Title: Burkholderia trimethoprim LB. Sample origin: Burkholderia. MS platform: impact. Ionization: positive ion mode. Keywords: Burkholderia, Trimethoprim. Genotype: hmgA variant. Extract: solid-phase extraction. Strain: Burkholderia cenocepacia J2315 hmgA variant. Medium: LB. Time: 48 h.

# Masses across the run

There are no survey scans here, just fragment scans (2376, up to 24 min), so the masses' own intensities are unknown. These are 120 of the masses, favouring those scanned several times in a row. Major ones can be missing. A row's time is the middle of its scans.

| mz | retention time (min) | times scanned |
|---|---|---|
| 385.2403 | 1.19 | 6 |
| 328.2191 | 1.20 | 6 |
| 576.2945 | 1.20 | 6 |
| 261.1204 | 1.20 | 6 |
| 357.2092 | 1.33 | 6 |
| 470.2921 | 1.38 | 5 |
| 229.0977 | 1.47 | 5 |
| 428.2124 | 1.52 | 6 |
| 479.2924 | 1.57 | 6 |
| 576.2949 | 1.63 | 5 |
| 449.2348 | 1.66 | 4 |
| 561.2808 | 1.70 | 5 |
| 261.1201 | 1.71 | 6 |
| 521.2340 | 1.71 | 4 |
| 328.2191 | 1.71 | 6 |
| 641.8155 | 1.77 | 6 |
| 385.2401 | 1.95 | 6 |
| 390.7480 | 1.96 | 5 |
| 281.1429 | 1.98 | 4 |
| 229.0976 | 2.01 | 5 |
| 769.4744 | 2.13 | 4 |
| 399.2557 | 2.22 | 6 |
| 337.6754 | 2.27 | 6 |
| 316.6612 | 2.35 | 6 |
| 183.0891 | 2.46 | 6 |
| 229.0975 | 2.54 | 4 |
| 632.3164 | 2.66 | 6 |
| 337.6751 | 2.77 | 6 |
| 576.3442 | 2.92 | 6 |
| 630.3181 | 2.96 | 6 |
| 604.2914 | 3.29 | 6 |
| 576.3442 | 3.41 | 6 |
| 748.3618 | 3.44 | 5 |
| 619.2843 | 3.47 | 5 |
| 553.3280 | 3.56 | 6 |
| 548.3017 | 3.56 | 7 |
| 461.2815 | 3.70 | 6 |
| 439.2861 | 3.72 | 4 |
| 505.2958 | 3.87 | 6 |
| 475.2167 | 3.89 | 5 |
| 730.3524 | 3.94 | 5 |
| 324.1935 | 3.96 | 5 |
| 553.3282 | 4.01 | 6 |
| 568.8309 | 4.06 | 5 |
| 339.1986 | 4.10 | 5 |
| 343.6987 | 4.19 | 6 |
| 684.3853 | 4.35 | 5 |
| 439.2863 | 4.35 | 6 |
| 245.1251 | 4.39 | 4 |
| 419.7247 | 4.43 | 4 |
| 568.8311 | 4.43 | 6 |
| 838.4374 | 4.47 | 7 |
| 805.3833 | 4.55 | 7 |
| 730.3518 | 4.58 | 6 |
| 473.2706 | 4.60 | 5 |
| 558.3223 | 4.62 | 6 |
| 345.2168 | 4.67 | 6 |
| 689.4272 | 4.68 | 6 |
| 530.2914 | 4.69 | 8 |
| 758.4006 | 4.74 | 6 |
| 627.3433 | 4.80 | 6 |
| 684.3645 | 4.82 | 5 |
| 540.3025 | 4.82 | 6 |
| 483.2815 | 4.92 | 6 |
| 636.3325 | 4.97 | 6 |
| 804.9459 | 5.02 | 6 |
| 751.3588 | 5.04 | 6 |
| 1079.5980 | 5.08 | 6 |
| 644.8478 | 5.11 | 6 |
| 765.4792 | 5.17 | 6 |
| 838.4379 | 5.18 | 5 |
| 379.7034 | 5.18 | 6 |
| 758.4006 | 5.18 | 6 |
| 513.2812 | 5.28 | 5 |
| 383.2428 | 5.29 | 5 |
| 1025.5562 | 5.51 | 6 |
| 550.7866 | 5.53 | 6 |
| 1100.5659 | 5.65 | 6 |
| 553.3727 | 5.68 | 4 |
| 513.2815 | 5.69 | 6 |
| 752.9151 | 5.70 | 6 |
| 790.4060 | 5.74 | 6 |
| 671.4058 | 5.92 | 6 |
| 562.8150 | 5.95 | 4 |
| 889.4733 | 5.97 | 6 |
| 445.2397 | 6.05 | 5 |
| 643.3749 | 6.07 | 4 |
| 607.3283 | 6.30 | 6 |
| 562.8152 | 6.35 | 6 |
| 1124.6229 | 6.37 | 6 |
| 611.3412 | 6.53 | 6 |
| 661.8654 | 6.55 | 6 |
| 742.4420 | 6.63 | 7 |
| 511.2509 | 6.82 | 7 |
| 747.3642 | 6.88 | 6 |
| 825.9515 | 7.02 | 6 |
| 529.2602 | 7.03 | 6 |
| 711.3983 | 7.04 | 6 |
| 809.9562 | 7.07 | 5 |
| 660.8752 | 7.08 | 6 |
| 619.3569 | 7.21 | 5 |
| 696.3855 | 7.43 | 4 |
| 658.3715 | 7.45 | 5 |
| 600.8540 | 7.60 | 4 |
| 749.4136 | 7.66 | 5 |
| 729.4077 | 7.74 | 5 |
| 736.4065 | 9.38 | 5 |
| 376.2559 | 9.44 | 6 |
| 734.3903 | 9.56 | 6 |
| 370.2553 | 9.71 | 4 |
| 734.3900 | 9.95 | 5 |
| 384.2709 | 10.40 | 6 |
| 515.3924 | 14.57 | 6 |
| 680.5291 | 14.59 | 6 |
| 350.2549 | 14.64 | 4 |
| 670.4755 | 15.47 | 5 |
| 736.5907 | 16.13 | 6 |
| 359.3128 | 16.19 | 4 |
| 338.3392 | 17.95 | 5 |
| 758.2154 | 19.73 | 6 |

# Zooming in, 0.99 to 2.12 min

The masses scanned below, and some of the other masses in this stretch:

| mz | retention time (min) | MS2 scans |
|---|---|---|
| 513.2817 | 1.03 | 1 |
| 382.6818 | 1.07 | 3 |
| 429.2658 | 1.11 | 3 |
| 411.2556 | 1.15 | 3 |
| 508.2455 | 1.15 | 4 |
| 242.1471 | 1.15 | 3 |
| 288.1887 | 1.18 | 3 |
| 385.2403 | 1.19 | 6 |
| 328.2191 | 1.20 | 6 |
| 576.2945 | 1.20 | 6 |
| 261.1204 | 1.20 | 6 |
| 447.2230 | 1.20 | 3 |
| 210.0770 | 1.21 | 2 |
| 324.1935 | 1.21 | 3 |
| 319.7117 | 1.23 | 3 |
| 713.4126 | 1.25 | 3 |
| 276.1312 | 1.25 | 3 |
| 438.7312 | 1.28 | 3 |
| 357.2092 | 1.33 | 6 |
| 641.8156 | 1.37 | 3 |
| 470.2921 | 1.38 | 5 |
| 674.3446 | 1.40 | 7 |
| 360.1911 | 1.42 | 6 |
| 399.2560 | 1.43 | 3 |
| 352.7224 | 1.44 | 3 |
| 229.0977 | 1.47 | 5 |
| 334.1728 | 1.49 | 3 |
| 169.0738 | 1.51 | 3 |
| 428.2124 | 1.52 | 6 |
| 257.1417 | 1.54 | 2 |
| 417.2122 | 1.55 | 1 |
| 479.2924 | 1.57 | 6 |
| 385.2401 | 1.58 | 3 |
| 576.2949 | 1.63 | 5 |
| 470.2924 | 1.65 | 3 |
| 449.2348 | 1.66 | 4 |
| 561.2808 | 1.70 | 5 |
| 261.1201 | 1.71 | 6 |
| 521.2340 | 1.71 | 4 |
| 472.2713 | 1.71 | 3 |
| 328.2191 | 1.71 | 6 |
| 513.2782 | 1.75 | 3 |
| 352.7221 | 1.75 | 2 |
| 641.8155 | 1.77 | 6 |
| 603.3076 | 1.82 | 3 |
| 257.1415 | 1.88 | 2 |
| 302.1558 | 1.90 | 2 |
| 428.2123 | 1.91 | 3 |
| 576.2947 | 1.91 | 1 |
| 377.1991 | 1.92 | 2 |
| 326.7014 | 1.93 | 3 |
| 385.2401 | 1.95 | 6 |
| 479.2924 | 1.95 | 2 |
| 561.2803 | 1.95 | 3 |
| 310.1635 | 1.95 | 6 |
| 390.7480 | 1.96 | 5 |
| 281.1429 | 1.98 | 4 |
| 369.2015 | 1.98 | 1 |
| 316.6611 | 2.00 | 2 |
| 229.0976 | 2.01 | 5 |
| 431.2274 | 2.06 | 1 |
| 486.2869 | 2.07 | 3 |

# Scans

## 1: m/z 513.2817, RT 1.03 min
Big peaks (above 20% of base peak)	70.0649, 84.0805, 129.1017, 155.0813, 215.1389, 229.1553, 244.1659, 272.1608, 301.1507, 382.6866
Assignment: By mass alone: 84.0805 C5H10N+, 70.0649 C4H8N+.

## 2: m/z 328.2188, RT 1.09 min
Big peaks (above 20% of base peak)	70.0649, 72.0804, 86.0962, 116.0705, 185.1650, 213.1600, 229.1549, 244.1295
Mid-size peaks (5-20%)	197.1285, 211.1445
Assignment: Likely formula C16H29N3O4 ([M+H]+, ion C16H30N3O4+).
Chance of each structure for C16H29N3O4 [M+H]+: Ile-Val-Pro, CCC(C)C(N)C(=O)NC(C(=O)N1CCCC1C(=O)O)C(C)C 0.10; Val-Ile-Pro, CCC(C)C(NC(=O)C(N)C(C)C)C(=O)N1CCCC1C(=O)O 0.08; Leu-Val-Pro, CC(C)CC(N)C(=O)NC(C(=O)N1CCCC1C(=O)O)C(C)C 0.06; Val-Leu-Pro, CC(C)CC(NC(=O)C(N)C(C)C)C(=O)N1CCCC1C(=O)O 0.04; other 0.72
Fragment ions: 70.0649 = C4H8N+; 72.0804 = C4H10N+; 86.0962 = C5H12N+; 116.0705 = C5H10NO2+; 185.1650 = C10H21N2O+ (loss of C6H9NO3); 197.1285 = C10H17N2O2+ (loss of C6H13NO2); 211.1445 = C11H19N2O2+ (loss of C5H11NO2); 213.1600 = C11H21N2O2+ (loss of C5H9NO2); 229.1549 = C11H21N2O3+ (loss of C5H9NO); 244.1295 = C10H18N3O4+ (loss of C6H12)

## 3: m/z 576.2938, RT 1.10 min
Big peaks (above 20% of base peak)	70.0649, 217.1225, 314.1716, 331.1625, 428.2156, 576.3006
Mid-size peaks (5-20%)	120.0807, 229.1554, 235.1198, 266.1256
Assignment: By mass alone: 120.0807 C8H10N+, 70.0649 C4H8N+.

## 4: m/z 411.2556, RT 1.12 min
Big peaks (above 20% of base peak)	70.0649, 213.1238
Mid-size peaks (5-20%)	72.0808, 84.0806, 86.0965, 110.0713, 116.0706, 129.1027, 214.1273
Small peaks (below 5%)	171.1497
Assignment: [M+H]+ of C20H34N4O5; probably CC(C)C(N)C(=O)NC(C(=O)N1CCCC1C(=O)N1CCCC1C(=O)O)C(C)C or a near isomer. Likely class: Polypeptides.
Fragment ions: 70.0649 = C4H8N+; 72.0808 = C4H10N+; 84.0806 = C5H10N+; 86.0965 = C5H12N+; 110.0713 = C5H8N3+; 116.0706 = C5H10NO2+; 129.1027 = C6H13N2O+; 171.1497 = C9H19N2O+; 213.1238 = C10H17N2O3+ (loss of C10H18N2O2)

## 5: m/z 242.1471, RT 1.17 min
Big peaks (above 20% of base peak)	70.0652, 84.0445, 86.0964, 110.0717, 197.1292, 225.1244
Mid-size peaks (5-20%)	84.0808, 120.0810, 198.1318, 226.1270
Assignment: [M+H]+ of C11H19N3O3; a weak lead is CC(C)CC1NC(=O)C(CCC(N)=O)NC1=O or something close to it.
Fragment ions: 70.0652 = C4H8N+ (loss of C7H12N2O3); 84.0445 = C4H6NO+ (loss of C7H14N2O2); 84.0808 = C5H10N+ (loss of C6H10N2O3); 86.0964 = C5H12N+ (loss of C6H8N2O3); 110.0717 = C5H8N3+ (loss of C6H12O3); 120.0810 = C8H10N+ (loss of C3H10N2O3); 197.1292 = C10H17N2O2+ (loss of CH3NO); 225.1244 = C11H17N2O3+ (loss of NH3)

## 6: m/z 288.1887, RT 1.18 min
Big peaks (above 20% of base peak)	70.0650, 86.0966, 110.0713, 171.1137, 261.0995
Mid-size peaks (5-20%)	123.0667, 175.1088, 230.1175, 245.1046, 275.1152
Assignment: Best ion formula, uncertain: C13H26N3O4+.
Chance of each structure for C13H25N3O4 [M+H]+: Leu-Gly-Val, CC(C)CC(N)C(=O)NCC(=O)NC(C(=O)O)C(C)C 0.12; Ile-Gly-Val, CCC(C)C(N)C(=O)NCC(=O)NC(C(=O)O)C(C)C 0.09; other 0.79
Fragment ions: 70.0650 = C4H8N+; 86.0966 = C5H12N+; 110.0713 = C5H8N3+ (loss of C8H18O4); 171.1137 = C8H15N2O2+ (loss of C5H11NO2); 175.1088 = C7H15N2O3+ (loss of C6H11NO)

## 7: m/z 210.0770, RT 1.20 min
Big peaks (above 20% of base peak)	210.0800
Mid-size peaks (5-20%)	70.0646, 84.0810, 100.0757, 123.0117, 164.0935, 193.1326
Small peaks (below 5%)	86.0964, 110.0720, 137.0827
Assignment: By mass alone: 84.0810 C5H10N+, 70.0646 C4H8N+.

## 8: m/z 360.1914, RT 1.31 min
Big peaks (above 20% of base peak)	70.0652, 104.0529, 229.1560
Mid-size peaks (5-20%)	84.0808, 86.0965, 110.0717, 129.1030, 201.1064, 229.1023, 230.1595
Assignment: Likely formula C16H29N3O4S ([M+H]+, ion C16H30N3O4S+).
Chance of each structure for C16H29N3O4S [M+H]+: Met-Pro-Leu, CSCCC(N)C(=O)N1CCCC1C(=O)NC(CC(C)C)C(=O)O 0.20; Met-Pro-Ile, CCC(C)C(NC(=O)C1CCCN1C(=O)C(N)CCSC)C(=O)O 0.17; other 0.63
Fragment ions: 70.0652 = C4H8N+; 84.0808 = C5H10N+; 86.0965 = C5H12N+; 104.0529 = C4H10NS+; 110.0717 = C5H8N3+; 129.1030 = C6H13N2O+; 201.1064 = C9H17N2OS+ (loss of C7H13NO3)

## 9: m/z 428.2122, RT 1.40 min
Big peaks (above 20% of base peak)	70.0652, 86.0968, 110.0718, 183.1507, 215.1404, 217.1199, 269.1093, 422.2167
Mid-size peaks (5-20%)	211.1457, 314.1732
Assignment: By mass alone: 86.0968 C5H12N+, 70.0652 C4H8N+.

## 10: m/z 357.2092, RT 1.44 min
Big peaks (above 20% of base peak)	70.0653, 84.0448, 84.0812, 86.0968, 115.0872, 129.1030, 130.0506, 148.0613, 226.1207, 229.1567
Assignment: Likely formula C16H28N4O5 ([M+H]+, ion C16H29N4O5+).
Fragment ions: 70.0653 = C4H8N+; 84.0448 = C4H6NO+; 84.0812 = C5H10N+; 86.0968 = C5H12N+; 115.0872 = C5H11N2O+; 129.1030 = C6H13N2O+; 130.0506 = C5H8NO3+; 148.0613 = C5H10NO4+

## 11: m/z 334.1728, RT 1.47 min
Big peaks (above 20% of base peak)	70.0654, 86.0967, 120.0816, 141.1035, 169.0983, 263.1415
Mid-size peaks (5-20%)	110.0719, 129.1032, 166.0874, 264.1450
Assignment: By mass alone: 141.1035 C7H13N2O+, 129.1032 C6H13N2O+, 120.0816 C8H10N+, 86.0967 C5H12N+, 70.0654 C4H8N+.

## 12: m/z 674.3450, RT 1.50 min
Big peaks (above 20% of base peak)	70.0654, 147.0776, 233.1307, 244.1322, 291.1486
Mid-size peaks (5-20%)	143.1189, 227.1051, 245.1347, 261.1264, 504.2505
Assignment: Likely formula C32H47N7O9 ([M+H]+, ion C32H48N7O9+).
Chance of each structure for C32H47N7O9 [M+H]+: CC(N)C(=O)NC(C(=O)N1CCCC1C(=O)NC(Cc1ccc(O)cc1)C(=O)N1CCCC1C(=O)NC(CCC(N)=O)C(=O)O)C(C)C 0.45; other 0.55
Fragment ions: 70.0654 = C4H8N+; 143.1189 = C7H15N2O+; 147.0776 = C5H11N2O3+; 233.1307 = C18H17+; 261.1264 = C19H17O+; 291.1486 = C19H19N2O+; 504.2505 = C29H34N3O5+

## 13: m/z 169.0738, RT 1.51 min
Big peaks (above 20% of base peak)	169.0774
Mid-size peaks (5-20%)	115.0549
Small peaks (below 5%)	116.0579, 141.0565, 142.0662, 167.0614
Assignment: [M+H]+ of C11H8N2; probably 5-Carboline, c1ccc2c(c1)[nH]c1ccncc12 or a near isomer.
Fragment ions: 115.0549 = C9H7+ (loss of C2H2N2); 142.0662 = C10H8N+ (loss of HCN); 169.0774 = C11H9N2+ precursor

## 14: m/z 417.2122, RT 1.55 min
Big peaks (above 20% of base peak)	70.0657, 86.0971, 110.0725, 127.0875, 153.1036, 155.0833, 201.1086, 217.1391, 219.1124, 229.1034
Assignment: By mass alone: 127.0875 C6H11N2O+, 86.0971 C5H12N+, 70.0657 C4H8N+.

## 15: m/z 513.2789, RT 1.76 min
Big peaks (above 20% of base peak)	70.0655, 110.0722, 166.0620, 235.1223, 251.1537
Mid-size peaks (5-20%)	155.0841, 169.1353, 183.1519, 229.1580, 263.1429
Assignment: Likely formula C26H36N6O5 ([M+H]+, ion C26H37N6O5+). Likely class: Polypeptides.
Chance of each structure for C26H36N6O5 [M+H]+: Angiotensin I/II (5-8), CCC(C)C(N)C(=O)NC(Cc1cnc[nH]1)C(=O)N1CCCC1C(=O)NC(Cc1ccccc1)C(=O)O 0.19; CC(C)CC(N)C(=O)NC(Cc1cnc[nH]1)C(=O)N1CCCC1C(=O)NC(Cc1ccccc1)C(=O)O (in silico) 0.04; other 0.77
Fragment ions: 70.0655 = C4H8N+; 110.0722 = C5H8N3+; 155.0841 = C12H11+; 235.1223 = C16H15N2+; 251.1537 = C17H19N2+; 263.1429 = C19H19O+

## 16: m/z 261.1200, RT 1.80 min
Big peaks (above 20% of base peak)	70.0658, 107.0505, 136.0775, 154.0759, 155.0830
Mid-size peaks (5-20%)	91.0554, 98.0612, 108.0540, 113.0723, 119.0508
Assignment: By mass alone: 98.0612 C5H8NO+, 70.0658 C4H8N+.

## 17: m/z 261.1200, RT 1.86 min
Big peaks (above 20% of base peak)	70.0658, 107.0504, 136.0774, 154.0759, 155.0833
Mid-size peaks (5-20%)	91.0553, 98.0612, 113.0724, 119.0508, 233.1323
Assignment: By mass alone: 98.0612 C5H8NO+, 70.0658 C4H8N+.

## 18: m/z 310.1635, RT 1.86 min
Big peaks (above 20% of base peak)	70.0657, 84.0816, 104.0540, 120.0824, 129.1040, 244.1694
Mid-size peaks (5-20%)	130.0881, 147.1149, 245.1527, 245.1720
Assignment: By mass alone: 84.0816 C5H10N+, 70.0657 C4H8N+.

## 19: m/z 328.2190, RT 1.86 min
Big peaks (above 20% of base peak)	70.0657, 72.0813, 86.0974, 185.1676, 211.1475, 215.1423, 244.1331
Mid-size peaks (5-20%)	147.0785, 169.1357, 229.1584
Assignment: By mass alone: 86.0974 C5H12N+, 72.0813 C4H10N+, 70.0657 C4H8N+.

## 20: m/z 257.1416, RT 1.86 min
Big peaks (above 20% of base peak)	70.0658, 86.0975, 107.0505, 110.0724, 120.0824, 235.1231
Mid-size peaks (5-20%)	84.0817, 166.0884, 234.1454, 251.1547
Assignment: By mass alone: 86.0975 C5H12N+, 84.0817 C5H10N+, 70.0658 C4H8N+.

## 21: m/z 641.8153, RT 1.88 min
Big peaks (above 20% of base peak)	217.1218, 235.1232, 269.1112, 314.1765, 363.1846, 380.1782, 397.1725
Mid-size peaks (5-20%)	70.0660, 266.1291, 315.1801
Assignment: By mass alone: 70.0660 C4H8N+.

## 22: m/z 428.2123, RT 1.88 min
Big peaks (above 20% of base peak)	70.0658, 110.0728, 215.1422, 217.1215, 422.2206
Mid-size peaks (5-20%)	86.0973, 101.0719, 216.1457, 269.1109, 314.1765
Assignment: By mass alone: 101.0719 C4H9N2O+, 86.0973 C5H12N+, 70.0658 C4H8N+.

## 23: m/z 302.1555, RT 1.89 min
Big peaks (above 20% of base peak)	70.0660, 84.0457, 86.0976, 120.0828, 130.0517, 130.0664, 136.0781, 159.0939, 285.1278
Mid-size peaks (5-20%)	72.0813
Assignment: Losses from the precursor: NH3 to 285.1278. By mass alone: 86.0976 C5H12N+, 84.0457 C4H6NO+, 72.0813 C4H10N+, 70.0660 C4H8N+. Candidate ion formulas, none certain: C13H24N3O3S+, score 0.12.

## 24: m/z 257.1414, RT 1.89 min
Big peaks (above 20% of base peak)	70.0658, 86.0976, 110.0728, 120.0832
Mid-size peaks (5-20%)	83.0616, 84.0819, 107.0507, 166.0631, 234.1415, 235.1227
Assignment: By mass alone: 86.0976 C5H12N+, 84.0819 C5H10N+, 83.0616 C4H7N2+, 70.0658 C4H8N+.

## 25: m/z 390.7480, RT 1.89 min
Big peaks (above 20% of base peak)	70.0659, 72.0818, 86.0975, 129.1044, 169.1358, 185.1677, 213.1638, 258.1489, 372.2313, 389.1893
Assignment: By mass alone: 86.0975 C5H12N+, 72.0818 C4H10N+, 70.0659 C4H8N+.

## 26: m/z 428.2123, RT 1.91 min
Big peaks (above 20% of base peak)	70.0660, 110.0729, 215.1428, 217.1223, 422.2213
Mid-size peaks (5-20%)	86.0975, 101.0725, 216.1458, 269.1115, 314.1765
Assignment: By mass alone: 86.0975 C5H12N+, 70.0660 C4H8N+.

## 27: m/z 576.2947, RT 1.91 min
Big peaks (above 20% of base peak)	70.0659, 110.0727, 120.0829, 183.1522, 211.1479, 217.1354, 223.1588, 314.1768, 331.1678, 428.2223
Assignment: By mass alone: 70.0659 C4H8N+.

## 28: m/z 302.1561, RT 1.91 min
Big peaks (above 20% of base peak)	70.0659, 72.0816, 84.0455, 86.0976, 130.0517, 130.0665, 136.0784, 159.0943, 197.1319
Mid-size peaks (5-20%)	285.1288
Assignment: Losses from the precursor: NH3 to 285.1288. By mass alone: 86.0976 C5H12N+, 84.0455 C4H6NO+, 72.0816 C4H10N+, 70.0659 C4H8N+.

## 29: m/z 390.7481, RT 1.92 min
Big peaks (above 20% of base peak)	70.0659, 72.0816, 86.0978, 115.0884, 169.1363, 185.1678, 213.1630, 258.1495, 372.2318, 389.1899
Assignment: By mass alone: 86.0978 C5H12N+, 72.0816 C4H10N+, 70.0659 C4H8N+.

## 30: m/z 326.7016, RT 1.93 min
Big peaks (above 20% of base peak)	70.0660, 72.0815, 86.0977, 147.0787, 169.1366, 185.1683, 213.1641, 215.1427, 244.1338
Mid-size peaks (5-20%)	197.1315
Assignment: By mass alone: 86.0977 C5H12N+, 72.0815 C4H10N+, 70.0660 C4H8N+.

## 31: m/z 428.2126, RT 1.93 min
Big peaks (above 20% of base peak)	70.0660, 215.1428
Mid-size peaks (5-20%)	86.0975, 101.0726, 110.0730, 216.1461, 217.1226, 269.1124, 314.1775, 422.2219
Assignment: By mass alone: 86.0975 C5H12N+, 70.0660 C4H8N+.

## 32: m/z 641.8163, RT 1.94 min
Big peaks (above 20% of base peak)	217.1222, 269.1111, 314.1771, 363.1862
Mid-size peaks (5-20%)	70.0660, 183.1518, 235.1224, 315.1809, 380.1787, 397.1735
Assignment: By mass alone: 70.0660 C4H8N+.

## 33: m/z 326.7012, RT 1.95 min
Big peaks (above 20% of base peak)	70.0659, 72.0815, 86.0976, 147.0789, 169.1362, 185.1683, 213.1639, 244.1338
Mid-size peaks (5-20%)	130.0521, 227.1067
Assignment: By mass alone: 86.0976 C5H12N+, 72.0815 C4H10N+, 70.0659 C4H8N+.

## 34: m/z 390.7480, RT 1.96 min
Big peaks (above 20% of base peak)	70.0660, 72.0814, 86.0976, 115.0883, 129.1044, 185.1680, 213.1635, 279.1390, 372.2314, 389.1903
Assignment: By mass alone: 86.0976 C5H12N+, 72.0814 C4H10N+, 70.0660 C4H8N+.

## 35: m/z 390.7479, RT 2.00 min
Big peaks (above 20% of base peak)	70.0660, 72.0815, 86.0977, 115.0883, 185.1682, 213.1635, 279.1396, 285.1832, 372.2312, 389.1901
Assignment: By mass alone: 86.0977 C5H12N+, 72.0815 C4H10N+, 70.0660 C4H8N+.

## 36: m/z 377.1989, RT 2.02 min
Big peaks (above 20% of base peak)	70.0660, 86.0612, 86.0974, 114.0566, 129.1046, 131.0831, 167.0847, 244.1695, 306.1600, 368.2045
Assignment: By mass alone: 86.0974 C5H12N+, 86.0612 C4H8NO+, 70.0660 C4H8N+.

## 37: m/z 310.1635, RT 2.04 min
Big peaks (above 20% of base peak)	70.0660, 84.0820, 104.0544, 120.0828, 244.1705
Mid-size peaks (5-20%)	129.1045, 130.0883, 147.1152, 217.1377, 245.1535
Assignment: Best ion formula, uncertain: C16H24NO5+. Possibly formed in the source.

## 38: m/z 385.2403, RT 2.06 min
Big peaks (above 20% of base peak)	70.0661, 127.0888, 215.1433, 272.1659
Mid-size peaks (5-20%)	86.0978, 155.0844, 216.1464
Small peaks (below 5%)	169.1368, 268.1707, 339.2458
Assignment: Likely formula C18H32N4O5 ([M+H]+, ion C18H33N4O5+). A better scan would help confirm this.
Fragment ions: 70.0661 = C4H8N+; 86.0978 = C5H12N+; 155.0844 = C12H11+; 215.1433 = C15H19O+; 272.1659 = C17H22NO2+

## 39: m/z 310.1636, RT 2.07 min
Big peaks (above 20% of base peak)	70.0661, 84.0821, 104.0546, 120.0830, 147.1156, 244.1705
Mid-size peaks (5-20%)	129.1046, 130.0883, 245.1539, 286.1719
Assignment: Best ion formula, uncertain: C16H24NO5+. Possibly formed in the source.

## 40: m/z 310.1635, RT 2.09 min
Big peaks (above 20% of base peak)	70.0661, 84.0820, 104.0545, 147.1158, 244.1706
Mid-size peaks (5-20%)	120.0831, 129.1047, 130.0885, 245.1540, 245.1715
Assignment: Best ion formula, uncertain: C16H24NO5+. Possibly formed in the source.

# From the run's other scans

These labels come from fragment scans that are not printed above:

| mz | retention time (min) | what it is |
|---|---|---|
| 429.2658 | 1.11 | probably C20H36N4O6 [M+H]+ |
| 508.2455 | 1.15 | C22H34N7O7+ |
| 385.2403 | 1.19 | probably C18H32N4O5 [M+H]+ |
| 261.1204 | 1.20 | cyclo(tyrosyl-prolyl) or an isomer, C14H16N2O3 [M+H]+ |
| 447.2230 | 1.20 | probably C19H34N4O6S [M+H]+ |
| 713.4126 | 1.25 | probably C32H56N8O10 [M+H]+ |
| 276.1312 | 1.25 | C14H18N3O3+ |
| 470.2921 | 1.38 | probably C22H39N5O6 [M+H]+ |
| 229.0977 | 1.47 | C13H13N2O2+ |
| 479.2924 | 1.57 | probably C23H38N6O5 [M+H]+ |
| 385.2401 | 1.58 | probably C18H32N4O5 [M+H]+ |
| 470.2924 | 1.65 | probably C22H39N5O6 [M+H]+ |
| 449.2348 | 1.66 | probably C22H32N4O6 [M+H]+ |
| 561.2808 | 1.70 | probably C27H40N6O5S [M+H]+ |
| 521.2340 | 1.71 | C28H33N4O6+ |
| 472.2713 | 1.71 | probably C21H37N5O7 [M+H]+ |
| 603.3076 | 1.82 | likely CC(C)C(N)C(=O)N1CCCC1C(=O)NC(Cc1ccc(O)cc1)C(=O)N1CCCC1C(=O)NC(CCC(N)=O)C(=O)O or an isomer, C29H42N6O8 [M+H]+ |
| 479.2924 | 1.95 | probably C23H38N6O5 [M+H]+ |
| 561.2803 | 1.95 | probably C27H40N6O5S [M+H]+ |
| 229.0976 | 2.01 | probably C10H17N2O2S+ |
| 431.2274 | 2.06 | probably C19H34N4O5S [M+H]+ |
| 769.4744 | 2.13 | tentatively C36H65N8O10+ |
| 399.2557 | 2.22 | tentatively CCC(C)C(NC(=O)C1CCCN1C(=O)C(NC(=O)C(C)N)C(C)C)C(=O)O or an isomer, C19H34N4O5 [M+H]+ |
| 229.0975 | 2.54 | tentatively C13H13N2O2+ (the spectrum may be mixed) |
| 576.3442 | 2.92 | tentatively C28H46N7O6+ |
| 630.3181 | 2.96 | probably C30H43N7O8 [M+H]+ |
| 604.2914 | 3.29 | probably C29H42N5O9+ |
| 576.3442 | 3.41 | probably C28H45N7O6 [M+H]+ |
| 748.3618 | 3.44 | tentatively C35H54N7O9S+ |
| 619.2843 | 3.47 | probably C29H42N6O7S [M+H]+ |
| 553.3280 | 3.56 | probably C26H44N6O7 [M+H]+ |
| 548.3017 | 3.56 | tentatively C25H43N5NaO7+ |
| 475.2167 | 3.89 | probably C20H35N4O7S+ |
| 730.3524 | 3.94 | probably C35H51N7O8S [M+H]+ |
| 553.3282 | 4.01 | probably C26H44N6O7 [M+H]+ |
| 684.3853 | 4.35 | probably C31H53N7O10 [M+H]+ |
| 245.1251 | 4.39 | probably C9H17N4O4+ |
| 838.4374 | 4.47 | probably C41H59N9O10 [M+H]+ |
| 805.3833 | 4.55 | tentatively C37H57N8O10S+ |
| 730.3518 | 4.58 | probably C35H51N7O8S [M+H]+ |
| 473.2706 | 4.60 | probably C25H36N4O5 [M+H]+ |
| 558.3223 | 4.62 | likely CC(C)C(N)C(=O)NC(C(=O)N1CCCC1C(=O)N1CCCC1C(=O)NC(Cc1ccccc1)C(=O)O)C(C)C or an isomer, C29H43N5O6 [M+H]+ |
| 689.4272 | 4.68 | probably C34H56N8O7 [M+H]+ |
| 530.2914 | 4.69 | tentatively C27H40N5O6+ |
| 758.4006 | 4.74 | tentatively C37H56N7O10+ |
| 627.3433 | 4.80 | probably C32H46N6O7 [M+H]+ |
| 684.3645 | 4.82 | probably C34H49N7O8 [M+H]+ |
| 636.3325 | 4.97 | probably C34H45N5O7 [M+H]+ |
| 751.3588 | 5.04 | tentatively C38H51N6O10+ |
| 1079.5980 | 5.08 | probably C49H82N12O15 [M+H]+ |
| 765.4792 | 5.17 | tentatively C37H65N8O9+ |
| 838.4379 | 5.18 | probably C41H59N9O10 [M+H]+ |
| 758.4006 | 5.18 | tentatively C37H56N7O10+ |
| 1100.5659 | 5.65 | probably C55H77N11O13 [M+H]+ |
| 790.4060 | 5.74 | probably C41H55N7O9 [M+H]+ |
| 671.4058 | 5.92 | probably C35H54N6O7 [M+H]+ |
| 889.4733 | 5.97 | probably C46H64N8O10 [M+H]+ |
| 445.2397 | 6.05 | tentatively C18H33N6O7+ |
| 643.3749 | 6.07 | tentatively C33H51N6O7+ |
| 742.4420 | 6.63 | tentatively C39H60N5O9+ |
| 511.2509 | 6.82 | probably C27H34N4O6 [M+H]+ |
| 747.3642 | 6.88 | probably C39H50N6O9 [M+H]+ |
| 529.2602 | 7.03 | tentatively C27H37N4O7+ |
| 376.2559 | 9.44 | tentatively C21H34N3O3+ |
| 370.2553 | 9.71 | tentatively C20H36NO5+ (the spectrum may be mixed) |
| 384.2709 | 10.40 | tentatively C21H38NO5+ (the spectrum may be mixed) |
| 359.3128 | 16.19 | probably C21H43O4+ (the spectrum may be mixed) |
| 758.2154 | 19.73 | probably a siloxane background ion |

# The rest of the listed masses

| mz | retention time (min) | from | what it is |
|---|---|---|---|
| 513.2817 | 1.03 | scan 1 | unlabelled |
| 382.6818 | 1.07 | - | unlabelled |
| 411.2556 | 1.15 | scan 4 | likely CC(C)C(N)C(=O)NC(C(=O)N1CCCC1C(=O)N1CCCC1C(=O)O)C(C)C or an isomer, C20H34N4O5 [M+H]+ |
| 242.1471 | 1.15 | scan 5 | tentatively CC(C)CC1NC(=O)C(CCC(N)=O)NC1=O or an isomer, C11H19N3O3 [M+H]+ |
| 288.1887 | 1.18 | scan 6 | tentatively C13H26N3O4+ |
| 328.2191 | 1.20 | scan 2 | probably C16H29N3O4 [M+H]+ |
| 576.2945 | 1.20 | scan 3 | unlabelled |
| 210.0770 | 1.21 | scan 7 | unlabelled |
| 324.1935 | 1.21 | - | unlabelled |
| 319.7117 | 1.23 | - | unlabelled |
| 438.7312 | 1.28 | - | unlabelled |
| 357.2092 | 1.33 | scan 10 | probably C16H28N4O5 [M+H]+ |
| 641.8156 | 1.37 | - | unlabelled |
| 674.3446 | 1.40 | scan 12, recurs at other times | probably C32H47N7O9 [M+H]+ (perhaps background, or a peak's tail) |
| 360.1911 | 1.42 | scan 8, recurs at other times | probably C16H29N3O4S [M+H]+ (perhaps background, or a peak's tail) |
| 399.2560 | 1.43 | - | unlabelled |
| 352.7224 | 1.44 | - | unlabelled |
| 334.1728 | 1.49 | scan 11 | unlabelled |
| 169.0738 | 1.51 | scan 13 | likely 5-Carboline or an isomer, C11H8N2 [M+H]+ |
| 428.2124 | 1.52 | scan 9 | unlabelled |
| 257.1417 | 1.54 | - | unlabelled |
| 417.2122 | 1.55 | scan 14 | unlabelled |
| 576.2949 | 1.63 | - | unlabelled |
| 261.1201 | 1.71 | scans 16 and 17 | unlabelled |
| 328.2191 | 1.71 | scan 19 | unlabelled |
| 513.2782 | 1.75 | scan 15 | probably C26H36N6O5 [M+H]+ |
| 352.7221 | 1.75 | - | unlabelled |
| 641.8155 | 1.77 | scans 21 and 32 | unlabelled |
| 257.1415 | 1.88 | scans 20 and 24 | unlabelled |
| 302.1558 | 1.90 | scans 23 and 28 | unlabelled |
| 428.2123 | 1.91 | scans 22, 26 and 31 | unlabelled |
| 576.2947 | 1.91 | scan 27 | unlabelled |
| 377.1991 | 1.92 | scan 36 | unlabelled |
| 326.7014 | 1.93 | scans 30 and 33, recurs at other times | unlabelled (perhaps background, or a peak's tail) |
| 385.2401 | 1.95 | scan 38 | probably C18H32N4O5 [M+H]+ |
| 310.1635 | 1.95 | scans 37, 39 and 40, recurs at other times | tentatively C16H24NO5+ (perhaps background, or a peak's tail) |
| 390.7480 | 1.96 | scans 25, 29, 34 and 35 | unlabelled |
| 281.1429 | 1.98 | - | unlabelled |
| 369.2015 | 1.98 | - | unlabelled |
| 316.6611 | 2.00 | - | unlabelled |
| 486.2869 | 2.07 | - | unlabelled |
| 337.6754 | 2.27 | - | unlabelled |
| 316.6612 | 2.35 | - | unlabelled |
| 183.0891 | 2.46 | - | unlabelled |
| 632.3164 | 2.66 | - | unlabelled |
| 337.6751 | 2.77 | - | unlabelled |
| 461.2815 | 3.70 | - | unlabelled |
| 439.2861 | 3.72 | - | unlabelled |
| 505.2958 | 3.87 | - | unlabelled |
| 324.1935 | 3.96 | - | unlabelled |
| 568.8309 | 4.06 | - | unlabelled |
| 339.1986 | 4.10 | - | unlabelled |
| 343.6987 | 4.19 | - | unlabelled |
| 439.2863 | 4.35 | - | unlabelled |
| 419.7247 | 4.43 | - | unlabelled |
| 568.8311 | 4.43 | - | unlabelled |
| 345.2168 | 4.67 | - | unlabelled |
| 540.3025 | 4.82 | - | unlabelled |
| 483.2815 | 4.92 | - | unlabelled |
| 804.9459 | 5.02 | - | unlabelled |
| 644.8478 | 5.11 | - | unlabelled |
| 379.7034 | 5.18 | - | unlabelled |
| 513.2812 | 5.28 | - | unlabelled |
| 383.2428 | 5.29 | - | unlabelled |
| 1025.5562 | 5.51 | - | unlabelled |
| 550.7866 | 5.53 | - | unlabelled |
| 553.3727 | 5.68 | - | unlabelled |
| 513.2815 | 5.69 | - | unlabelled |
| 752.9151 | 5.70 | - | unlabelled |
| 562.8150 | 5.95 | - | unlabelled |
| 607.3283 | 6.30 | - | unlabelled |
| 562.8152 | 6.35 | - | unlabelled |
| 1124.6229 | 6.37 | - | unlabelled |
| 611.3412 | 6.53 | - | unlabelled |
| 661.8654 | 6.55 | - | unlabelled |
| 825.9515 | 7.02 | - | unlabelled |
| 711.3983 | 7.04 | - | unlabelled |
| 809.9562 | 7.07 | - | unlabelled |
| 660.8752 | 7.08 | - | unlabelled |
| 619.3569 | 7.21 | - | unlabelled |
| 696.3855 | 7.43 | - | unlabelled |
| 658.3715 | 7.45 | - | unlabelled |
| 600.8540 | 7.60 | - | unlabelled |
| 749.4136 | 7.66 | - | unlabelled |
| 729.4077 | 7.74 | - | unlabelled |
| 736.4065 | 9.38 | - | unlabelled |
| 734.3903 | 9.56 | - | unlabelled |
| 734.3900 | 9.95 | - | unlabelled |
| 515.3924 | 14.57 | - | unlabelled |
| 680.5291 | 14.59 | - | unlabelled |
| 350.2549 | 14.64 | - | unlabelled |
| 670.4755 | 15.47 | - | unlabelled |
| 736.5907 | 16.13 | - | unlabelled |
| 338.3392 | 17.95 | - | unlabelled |